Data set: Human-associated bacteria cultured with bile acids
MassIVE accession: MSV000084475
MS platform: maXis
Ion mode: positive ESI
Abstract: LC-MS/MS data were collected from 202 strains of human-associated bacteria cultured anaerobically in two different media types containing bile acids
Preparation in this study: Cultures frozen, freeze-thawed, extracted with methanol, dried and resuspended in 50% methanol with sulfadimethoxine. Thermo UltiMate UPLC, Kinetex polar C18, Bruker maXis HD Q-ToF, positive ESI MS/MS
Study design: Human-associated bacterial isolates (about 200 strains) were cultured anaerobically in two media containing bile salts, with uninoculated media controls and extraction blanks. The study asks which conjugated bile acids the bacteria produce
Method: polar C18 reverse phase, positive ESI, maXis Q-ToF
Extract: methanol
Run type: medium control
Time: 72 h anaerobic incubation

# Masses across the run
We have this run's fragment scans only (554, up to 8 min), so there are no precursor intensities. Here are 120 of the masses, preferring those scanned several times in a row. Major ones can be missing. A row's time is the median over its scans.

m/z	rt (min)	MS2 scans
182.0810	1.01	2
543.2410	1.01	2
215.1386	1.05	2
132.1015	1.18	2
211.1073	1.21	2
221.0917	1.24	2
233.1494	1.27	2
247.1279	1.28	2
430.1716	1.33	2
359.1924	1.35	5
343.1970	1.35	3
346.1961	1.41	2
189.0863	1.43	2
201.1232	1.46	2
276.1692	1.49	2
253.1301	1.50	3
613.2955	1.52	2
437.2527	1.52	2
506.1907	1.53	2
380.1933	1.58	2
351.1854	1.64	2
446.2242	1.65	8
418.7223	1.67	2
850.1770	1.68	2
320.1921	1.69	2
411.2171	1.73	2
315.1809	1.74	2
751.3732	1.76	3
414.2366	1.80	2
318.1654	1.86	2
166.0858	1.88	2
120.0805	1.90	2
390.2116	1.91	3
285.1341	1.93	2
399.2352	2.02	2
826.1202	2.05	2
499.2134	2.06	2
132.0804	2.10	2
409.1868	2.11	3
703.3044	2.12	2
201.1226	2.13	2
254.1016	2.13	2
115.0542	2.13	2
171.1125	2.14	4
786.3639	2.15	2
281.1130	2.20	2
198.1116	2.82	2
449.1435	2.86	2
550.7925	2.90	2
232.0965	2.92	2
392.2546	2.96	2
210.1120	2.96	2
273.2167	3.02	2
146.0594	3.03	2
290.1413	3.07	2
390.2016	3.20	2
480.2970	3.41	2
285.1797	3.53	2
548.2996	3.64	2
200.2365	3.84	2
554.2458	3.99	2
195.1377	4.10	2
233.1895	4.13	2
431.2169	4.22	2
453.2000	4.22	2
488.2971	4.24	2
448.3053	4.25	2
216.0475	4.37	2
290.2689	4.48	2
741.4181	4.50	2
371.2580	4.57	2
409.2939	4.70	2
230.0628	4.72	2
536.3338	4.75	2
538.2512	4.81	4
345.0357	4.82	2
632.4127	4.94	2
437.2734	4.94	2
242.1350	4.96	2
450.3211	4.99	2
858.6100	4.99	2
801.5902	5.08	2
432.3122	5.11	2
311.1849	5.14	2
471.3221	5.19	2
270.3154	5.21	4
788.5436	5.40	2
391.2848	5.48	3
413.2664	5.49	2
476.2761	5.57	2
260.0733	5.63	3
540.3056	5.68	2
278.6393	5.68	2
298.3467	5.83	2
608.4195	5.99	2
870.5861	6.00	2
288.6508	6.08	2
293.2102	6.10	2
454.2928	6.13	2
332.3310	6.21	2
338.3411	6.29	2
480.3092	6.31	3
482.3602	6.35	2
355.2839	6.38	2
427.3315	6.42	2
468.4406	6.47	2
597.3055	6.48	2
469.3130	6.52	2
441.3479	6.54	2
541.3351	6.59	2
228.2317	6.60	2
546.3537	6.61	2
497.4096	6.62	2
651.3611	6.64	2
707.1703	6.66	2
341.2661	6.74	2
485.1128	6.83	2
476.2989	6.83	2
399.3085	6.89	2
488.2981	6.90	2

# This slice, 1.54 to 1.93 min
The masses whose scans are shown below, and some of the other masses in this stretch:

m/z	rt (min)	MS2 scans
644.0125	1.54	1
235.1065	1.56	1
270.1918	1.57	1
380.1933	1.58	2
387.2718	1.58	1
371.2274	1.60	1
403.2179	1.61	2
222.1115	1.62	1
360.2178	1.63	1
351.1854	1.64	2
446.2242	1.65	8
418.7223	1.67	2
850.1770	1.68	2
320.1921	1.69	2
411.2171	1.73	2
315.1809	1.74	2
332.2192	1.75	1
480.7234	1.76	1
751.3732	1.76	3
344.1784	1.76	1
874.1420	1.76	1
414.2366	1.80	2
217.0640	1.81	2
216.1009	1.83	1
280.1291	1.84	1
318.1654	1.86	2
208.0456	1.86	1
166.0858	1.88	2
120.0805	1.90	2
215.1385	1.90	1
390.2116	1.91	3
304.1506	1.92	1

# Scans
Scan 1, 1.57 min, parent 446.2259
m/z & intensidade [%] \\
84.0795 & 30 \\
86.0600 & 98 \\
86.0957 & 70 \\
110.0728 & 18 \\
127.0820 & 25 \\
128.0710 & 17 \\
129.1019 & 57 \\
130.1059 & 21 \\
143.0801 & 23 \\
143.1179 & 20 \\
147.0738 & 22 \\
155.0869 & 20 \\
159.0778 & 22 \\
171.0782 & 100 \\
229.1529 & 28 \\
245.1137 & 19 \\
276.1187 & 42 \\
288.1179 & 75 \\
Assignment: Best ion formula, uncertain: C18H32N5O8+. A better scan would help confirm this. Confidence 0.69.
Peak assignments:
288.1179: C11H18N3O6+
276.1187: C10H18N3O6+
245.1137: C10H17N2O5+
171.0782: C10H9N3+•
159.0778: C9H9N3+•
143.1179: C7H15N2O+
129.1019: C6H13N2O+
128.0710: C6H10NO2+
86.0957: C5H12N+
86.0600: C4H8NO+

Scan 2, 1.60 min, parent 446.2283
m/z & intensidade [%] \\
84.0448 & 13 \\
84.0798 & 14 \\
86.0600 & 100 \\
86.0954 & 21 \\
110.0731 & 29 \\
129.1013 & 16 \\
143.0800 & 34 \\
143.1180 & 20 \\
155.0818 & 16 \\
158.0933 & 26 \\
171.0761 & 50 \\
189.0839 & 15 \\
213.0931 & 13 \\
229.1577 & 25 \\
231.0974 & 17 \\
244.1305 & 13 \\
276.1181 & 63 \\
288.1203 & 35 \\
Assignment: Small ions: 171.0761 C7H11N2O3+, 143.1180 C7H15N2O+, 86.0600 C4H8NO+, 84.0448 C4H6NO+. Formula: undetermined. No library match.

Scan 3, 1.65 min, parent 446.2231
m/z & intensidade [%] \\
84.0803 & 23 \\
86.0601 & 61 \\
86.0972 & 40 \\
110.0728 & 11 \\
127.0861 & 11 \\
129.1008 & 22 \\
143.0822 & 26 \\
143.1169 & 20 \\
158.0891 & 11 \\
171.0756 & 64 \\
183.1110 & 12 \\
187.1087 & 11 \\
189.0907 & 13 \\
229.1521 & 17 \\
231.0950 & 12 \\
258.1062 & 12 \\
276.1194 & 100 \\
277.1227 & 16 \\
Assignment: Likely formula C18H31N5O8 ([M+H]+, ion C18H32N5O8+). A better scan would help confirm this. Confidence 0.87.
Peak assignments:
276.1194: C10H18N3O6+
231.0950: C7H13N5O4+•
189.0907: C12H13O2+
183.1110: C7H13N5O+•
171.0756: C7H11N2O3+
143.1169: C7H15N2O+
127.0861: C6H11N2O+
86.0972: C5H12N+
86.0601: C4H8NO+
84.0803: C5H10N+

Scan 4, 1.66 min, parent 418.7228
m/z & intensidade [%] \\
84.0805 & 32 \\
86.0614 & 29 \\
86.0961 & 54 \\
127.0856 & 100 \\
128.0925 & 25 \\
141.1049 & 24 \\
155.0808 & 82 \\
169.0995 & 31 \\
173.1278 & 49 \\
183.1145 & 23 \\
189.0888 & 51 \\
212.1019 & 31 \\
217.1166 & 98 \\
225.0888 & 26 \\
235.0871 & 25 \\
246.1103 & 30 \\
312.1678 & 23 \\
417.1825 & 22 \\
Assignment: Small ions: 86.0961 C5H12N+, 84.0805 C5H10N+. Formula: undetermined. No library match.

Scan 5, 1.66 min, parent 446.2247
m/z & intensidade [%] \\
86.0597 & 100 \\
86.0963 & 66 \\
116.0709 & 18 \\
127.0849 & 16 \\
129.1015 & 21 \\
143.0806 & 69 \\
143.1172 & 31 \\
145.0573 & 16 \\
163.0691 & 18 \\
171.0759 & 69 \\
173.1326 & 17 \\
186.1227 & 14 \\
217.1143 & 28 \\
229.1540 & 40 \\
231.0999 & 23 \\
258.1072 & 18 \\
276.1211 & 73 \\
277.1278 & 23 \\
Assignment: Likely formula C18H31N5O8 ([M+H]+, ion C18H32N5O8+). A better scan would help confirm this. Confidence 0.90.
Peak assignments:
277.1278: C12H21O7+
258.1072: C10H16N3O5+
231.0999: C12H13N3O2+•
229.1540: C11H21N2O3+
186.1227: C8H16N3O2+
173.1326: C13H17+
171.0759: C7H11N2O3+
143.1172: C7H15N2O+
143.0806: C6H11N2O2+
129.1015: C6H13N2O+
116.0709: C5H10NO2+
86.0963: C5H12N+
86.0597: C4H8NO+

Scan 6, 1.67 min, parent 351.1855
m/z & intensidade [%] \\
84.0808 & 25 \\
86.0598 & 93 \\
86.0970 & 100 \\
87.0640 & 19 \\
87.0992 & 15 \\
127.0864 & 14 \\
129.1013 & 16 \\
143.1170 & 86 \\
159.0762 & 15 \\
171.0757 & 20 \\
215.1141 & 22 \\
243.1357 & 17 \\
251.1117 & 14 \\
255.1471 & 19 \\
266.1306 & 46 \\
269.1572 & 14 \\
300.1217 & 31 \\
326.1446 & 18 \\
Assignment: Small ions: 171.0757 C7H11N2O3+, 159.0762 C6H11N2O3+, 127.0864 C6H11N2O+, 86.0598 C4H8NO+, 84.0808 C5H10N+. Formula: undetermined. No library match.

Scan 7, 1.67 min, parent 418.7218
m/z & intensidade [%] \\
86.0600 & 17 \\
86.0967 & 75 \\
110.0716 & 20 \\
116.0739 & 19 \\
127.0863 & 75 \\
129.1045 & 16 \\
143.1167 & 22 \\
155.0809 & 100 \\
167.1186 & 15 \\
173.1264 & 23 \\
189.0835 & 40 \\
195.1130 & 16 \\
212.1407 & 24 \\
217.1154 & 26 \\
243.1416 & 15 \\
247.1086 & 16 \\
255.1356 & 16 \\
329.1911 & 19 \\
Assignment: Small ions: 127.0863 C6H11N2O+, 86.0967 C5H12N+, 86.0600 C4H8NO+. Formula: undetermined. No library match.

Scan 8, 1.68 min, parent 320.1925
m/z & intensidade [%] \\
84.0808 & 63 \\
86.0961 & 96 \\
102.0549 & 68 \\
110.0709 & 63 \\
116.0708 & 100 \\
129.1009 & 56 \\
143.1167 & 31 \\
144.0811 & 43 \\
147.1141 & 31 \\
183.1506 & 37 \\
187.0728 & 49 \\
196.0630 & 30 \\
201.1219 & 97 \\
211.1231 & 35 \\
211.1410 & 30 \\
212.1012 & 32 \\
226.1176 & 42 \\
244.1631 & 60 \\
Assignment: Small ions: 116.0708 C5H10NO2+, 110.0709 C5H8N3+, 102.0549 C4H8NO2+, 86.0961 C5H12N+, 84.0808 C5H10N+. Formula candidates: C12H26N5O5+ 0.19. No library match.

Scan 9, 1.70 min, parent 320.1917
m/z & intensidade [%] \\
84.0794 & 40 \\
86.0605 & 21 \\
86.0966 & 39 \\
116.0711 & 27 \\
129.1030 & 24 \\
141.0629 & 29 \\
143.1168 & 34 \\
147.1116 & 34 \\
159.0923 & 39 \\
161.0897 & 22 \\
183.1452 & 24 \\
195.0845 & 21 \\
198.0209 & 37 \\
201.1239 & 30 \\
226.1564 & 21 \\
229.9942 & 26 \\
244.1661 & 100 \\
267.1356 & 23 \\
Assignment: Small ions: 86.0966 C5H12N+, 86.0605 C4H8NO+. Formula: undetermined. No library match.

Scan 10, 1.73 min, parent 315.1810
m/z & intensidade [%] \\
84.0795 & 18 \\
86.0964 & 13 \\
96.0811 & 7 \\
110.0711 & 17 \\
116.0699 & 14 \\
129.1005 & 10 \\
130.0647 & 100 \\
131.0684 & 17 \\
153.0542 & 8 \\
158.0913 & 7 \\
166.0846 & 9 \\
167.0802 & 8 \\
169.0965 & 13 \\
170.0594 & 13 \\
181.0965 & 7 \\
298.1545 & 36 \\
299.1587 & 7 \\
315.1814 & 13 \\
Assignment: Likely formula C17H22N4O2 ([M+H]+, ion C17H23N4O2+). A better scan would help confirm this. Confidence 0.74.
Peak assignments:
315.1814: C17H23N4O2+ precursor
298.1545: C17H20N3O2+ loss of NH3
181.0965: C9H13N2O2+
170.0594: C11H8NO+
169.0965: C8H13N2O2+
167.0802: C8H11N2O2+
158.0913: C6H12N3O2+
130.0647: C9H8N+
116.0699: C5H10NO2+
110.0711: C5H8N3+
96.0811: C6H10N+
86.0964: C5H12N+

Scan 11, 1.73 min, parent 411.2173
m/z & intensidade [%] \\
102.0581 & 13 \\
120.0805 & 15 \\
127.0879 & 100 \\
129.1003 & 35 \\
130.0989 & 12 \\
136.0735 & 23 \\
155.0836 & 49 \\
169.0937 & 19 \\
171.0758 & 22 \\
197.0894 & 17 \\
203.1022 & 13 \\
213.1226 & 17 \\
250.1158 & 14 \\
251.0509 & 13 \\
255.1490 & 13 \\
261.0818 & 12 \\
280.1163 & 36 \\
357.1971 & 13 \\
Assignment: Small ions: 171.0758 C7H11N2O3+, 120.0805 C8H10N+. Formula: undetermined. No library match.

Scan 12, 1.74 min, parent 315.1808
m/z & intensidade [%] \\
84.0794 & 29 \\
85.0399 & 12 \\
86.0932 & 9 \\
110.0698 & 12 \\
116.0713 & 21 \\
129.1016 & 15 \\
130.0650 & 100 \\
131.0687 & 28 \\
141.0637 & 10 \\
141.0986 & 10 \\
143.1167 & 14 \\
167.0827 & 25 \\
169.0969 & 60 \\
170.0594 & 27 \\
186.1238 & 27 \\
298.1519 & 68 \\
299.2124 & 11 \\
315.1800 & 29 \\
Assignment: Likely formula C17H22N4O2 ([M+H]+, ion C17H23N4O2+). A better scan would help confirm this. Confidence 0.74.
Peak assignments:
315.1800: C17H23N4O2+ precursor
186.1238: C8H16N3O2+
170.0594: C11H8NO+
169.0969: C8H13N2O2+
143.1167: C7H15N2O+
130.0650: C9H8N+
129.1016: C6H13N2O+
116.0713: C5H10NO2+
85.0399: C3H5N2O+

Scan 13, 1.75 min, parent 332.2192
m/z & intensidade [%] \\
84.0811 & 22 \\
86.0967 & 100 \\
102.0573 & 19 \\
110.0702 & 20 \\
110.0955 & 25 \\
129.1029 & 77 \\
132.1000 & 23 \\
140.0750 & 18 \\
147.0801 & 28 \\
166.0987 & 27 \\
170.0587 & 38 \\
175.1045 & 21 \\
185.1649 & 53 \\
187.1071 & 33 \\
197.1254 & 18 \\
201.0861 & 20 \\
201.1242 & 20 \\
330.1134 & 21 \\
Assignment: Best ion formula, uncertain: C15H30N3O5+. A better scan would help confirm this. Confidence 0.81.
Peak assignments:
201.0861: C8H13N2O4+
187.1071: C8H15N2O3+
185.1649: C10H21N2O+
170.0587: C11H8NO+
166.0987: C10H14O2+•
147.0801: C10H11O+
129.1029: C6H13N2O+
110.0955: C7H12N+
110.0702: C5H8N3+
86.0967: C5H12N+
84.0811: C5H10N+

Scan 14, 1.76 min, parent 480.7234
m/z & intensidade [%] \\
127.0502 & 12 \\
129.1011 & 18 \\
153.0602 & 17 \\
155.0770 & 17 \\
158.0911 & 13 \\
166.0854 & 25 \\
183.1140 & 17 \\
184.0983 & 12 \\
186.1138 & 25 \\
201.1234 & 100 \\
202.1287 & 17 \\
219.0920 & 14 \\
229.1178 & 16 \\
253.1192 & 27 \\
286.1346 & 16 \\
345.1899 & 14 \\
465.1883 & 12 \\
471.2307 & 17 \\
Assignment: Small ions: 127.0502 C5H7N2O2+. Formula: undetermined. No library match.

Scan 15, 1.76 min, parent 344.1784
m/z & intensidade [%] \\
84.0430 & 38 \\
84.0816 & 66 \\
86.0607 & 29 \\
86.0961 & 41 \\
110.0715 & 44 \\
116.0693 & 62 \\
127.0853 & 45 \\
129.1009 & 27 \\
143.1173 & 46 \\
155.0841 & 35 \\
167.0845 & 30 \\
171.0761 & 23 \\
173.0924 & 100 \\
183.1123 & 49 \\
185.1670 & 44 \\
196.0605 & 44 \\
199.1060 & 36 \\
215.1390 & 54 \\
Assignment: Small ions: 143.1173 C7H15N2O+, 86.0961 C5H12N+. Formula: undetermined. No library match.

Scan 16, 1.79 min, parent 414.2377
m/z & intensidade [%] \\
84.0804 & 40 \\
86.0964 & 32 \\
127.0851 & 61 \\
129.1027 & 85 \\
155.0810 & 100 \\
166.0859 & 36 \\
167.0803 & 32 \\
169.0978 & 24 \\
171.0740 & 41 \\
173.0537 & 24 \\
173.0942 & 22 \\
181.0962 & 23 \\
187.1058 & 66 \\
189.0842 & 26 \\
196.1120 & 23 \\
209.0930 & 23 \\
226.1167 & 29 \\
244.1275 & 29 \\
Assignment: Small ions: 155.0810 C7H11N2O2+, 129.1027 C6H13N2O+, 86.0964 C5H12N+, 84.0804 C5H10N+. Formula: undetermined. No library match.

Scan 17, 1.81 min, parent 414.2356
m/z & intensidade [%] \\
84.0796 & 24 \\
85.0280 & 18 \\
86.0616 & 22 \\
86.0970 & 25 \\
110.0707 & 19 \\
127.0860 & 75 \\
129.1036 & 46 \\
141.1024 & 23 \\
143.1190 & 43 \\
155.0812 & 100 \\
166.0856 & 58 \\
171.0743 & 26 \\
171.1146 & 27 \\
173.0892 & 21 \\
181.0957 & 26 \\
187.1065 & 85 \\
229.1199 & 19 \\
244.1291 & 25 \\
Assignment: Best ion formula, uncertain: C18H32N5O6+. A better scan would help confirm this. Confidence 0.71.
Peak assignments:
244.1291: C10H18N3O4+
187.1065: C8H15N2O3+
181.0957: C7H11N5O+•
171.0743: C5H9N5O2+•
166.0856: C9H12NO2+
155.0812: C7H11N2O2+
141.1024: C7H13N2O+
127.0860: C6H11N2O+
110.0707: C5H8N3+
86.0970: C5H12N+
85.0280: C4H5O2+
84.0796: C5H10N+

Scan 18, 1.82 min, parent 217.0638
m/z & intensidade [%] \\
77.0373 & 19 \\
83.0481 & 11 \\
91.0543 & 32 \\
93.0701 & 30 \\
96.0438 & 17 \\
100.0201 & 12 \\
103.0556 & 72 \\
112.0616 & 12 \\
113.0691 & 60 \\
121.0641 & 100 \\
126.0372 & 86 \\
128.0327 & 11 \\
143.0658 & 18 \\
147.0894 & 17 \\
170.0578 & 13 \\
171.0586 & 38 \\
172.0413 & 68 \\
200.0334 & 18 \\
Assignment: Best ion formula, uncertain: C8H13N2O3S+. Confidence 0.80.
Structure candidates for C8H12N2O3S [M+H]+, most likely first:
1-hydroxy-4-[2-(sulfamoylamino)ethyl]benzene, NS(=O)(=O)NCCc1ccc(O)cc1: 0.15
none of these: 0.85
Peak assignments:
172.0413: C7H10NO2S+ loss of CH3NO
171.0586: C7H11N2OS+ loss of CH2O2
126.0372: C6H8NS+ loss of C2H5NO3
121.0641: C8H9O+ loss of H4N2O2S
96.0438: C5H6NO+
93.0701: C7H9+
91.0543: C7H7+
83.0481: C5H7O+

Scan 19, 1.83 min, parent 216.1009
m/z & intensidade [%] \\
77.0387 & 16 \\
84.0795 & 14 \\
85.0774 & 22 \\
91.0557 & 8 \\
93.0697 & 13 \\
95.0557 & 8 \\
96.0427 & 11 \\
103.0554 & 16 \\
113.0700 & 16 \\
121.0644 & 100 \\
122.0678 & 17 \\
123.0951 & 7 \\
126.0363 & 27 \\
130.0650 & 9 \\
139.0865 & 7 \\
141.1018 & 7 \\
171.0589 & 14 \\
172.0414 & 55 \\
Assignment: Best ion formula, uncertain: C13H14NO2+. A better scan would help confirm this. Some main peaks are unassigned, so the spectrum may be mixed.

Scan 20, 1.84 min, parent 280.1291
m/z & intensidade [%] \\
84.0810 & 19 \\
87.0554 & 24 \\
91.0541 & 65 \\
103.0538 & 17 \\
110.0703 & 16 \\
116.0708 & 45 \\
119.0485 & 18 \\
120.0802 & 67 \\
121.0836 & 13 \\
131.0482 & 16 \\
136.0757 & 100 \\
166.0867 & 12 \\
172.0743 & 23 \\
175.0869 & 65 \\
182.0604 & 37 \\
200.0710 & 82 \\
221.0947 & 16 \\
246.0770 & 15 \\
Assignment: Tentatively asparaginyl-phenylalanine, NC(=O)CC(N)C(=O)NC(Cc1ccccc1)C(=O)O or a related isomer (C13H17N3O4, [M+H]+). Confidence 0.57. Likely class: Carboxylic acids and derivatives.
Peak assignments:
200.0710: C12H10NO2+
182.0604: C12H8NO+
175.0869: C10H11N2O+
172.0743: C11H10NO+
166.0867: C9H12NO2+
136.0757: C8H10NO+
131.0482: C9H7O+
120.0802: C8H10N+
119.0485: C8H7O+
116.0708: C5H10NO2+
110.0703: C5H8N3+
103.0538: C8H7+
91.0541: C7H7+
87.0554: C3H7N2O+
84.0810: C5H10N+

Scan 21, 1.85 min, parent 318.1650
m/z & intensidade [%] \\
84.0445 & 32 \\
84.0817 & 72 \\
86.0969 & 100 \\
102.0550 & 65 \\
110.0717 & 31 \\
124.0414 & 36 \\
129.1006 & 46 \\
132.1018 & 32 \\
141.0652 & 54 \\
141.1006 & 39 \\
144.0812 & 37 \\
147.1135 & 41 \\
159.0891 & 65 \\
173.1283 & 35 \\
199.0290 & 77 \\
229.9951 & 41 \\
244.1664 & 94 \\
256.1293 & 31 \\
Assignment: Best ion formula, uncertain: C13H24N3O6+. A better scan would help confirm this.

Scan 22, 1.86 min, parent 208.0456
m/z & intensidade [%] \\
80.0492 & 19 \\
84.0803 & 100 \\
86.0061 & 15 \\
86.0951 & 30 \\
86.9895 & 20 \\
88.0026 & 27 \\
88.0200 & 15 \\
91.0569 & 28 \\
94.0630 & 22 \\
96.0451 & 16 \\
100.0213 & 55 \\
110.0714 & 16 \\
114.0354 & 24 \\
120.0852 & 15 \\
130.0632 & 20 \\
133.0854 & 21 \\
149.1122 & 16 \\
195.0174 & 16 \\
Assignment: Formula: undetermined. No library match.

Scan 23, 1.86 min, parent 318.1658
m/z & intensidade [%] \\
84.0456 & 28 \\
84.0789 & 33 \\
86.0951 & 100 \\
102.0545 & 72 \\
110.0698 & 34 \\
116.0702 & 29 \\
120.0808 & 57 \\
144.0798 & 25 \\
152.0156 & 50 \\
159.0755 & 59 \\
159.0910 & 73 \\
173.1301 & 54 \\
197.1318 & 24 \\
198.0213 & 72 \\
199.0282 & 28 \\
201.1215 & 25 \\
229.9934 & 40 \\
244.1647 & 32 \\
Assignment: Best ion formula, uncertain: C13H24N3O6+.

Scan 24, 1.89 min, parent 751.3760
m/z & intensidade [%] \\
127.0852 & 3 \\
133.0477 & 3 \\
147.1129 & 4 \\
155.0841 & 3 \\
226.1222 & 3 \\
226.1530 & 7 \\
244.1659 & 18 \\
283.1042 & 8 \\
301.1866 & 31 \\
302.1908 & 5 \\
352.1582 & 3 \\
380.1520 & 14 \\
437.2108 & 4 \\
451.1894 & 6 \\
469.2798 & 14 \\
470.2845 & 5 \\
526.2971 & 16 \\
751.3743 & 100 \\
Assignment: Small ions: 147.1129 C6H15N2O2+. Formula: undetermined. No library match.

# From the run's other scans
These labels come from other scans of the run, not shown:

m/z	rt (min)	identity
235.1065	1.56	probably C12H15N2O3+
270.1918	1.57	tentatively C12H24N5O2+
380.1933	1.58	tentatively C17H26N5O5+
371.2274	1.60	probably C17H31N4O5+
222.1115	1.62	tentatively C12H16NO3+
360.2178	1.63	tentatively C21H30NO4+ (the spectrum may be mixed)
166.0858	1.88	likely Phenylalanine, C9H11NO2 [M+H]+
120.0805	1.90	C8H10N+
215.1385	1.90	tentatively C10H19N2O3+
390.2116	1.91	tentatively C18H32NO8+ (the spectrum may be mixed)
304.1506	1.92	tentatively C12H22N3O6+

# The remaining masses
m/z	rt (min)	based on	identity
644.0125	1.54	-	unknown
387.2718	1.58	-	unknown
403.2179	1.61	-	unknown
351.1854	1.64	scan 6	unknown
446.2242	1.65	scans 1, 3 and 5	probably C18H31N5O8 [M+H]+
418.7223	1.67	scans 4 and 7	unknown
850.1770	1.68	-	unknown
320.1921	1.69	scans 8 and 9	unknown
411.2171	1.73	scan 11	unknown
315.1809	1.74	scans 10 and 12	probably C17H22N4O2 [M+H]+
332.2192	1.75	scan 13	tentatively C15H30N3O5+
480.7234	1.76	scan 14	unknown
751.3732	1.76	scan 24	unknown
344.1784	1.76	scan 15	unknown
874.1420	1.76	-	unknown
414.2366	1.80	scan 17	tentatively C18H32N5O6+
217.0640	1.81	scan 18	tentatively C8H13N2O3S+
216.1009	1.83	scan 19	tentatively C13H14NO2+ (the spectrum may be mixed)
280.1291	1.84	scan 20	tentatively asparaginyl-phenylalanine or an isomer, C13H17N3O4 [M+H]+
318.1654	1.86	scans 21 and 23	tentatively C13H24N3O6+
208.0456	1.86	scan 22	unknown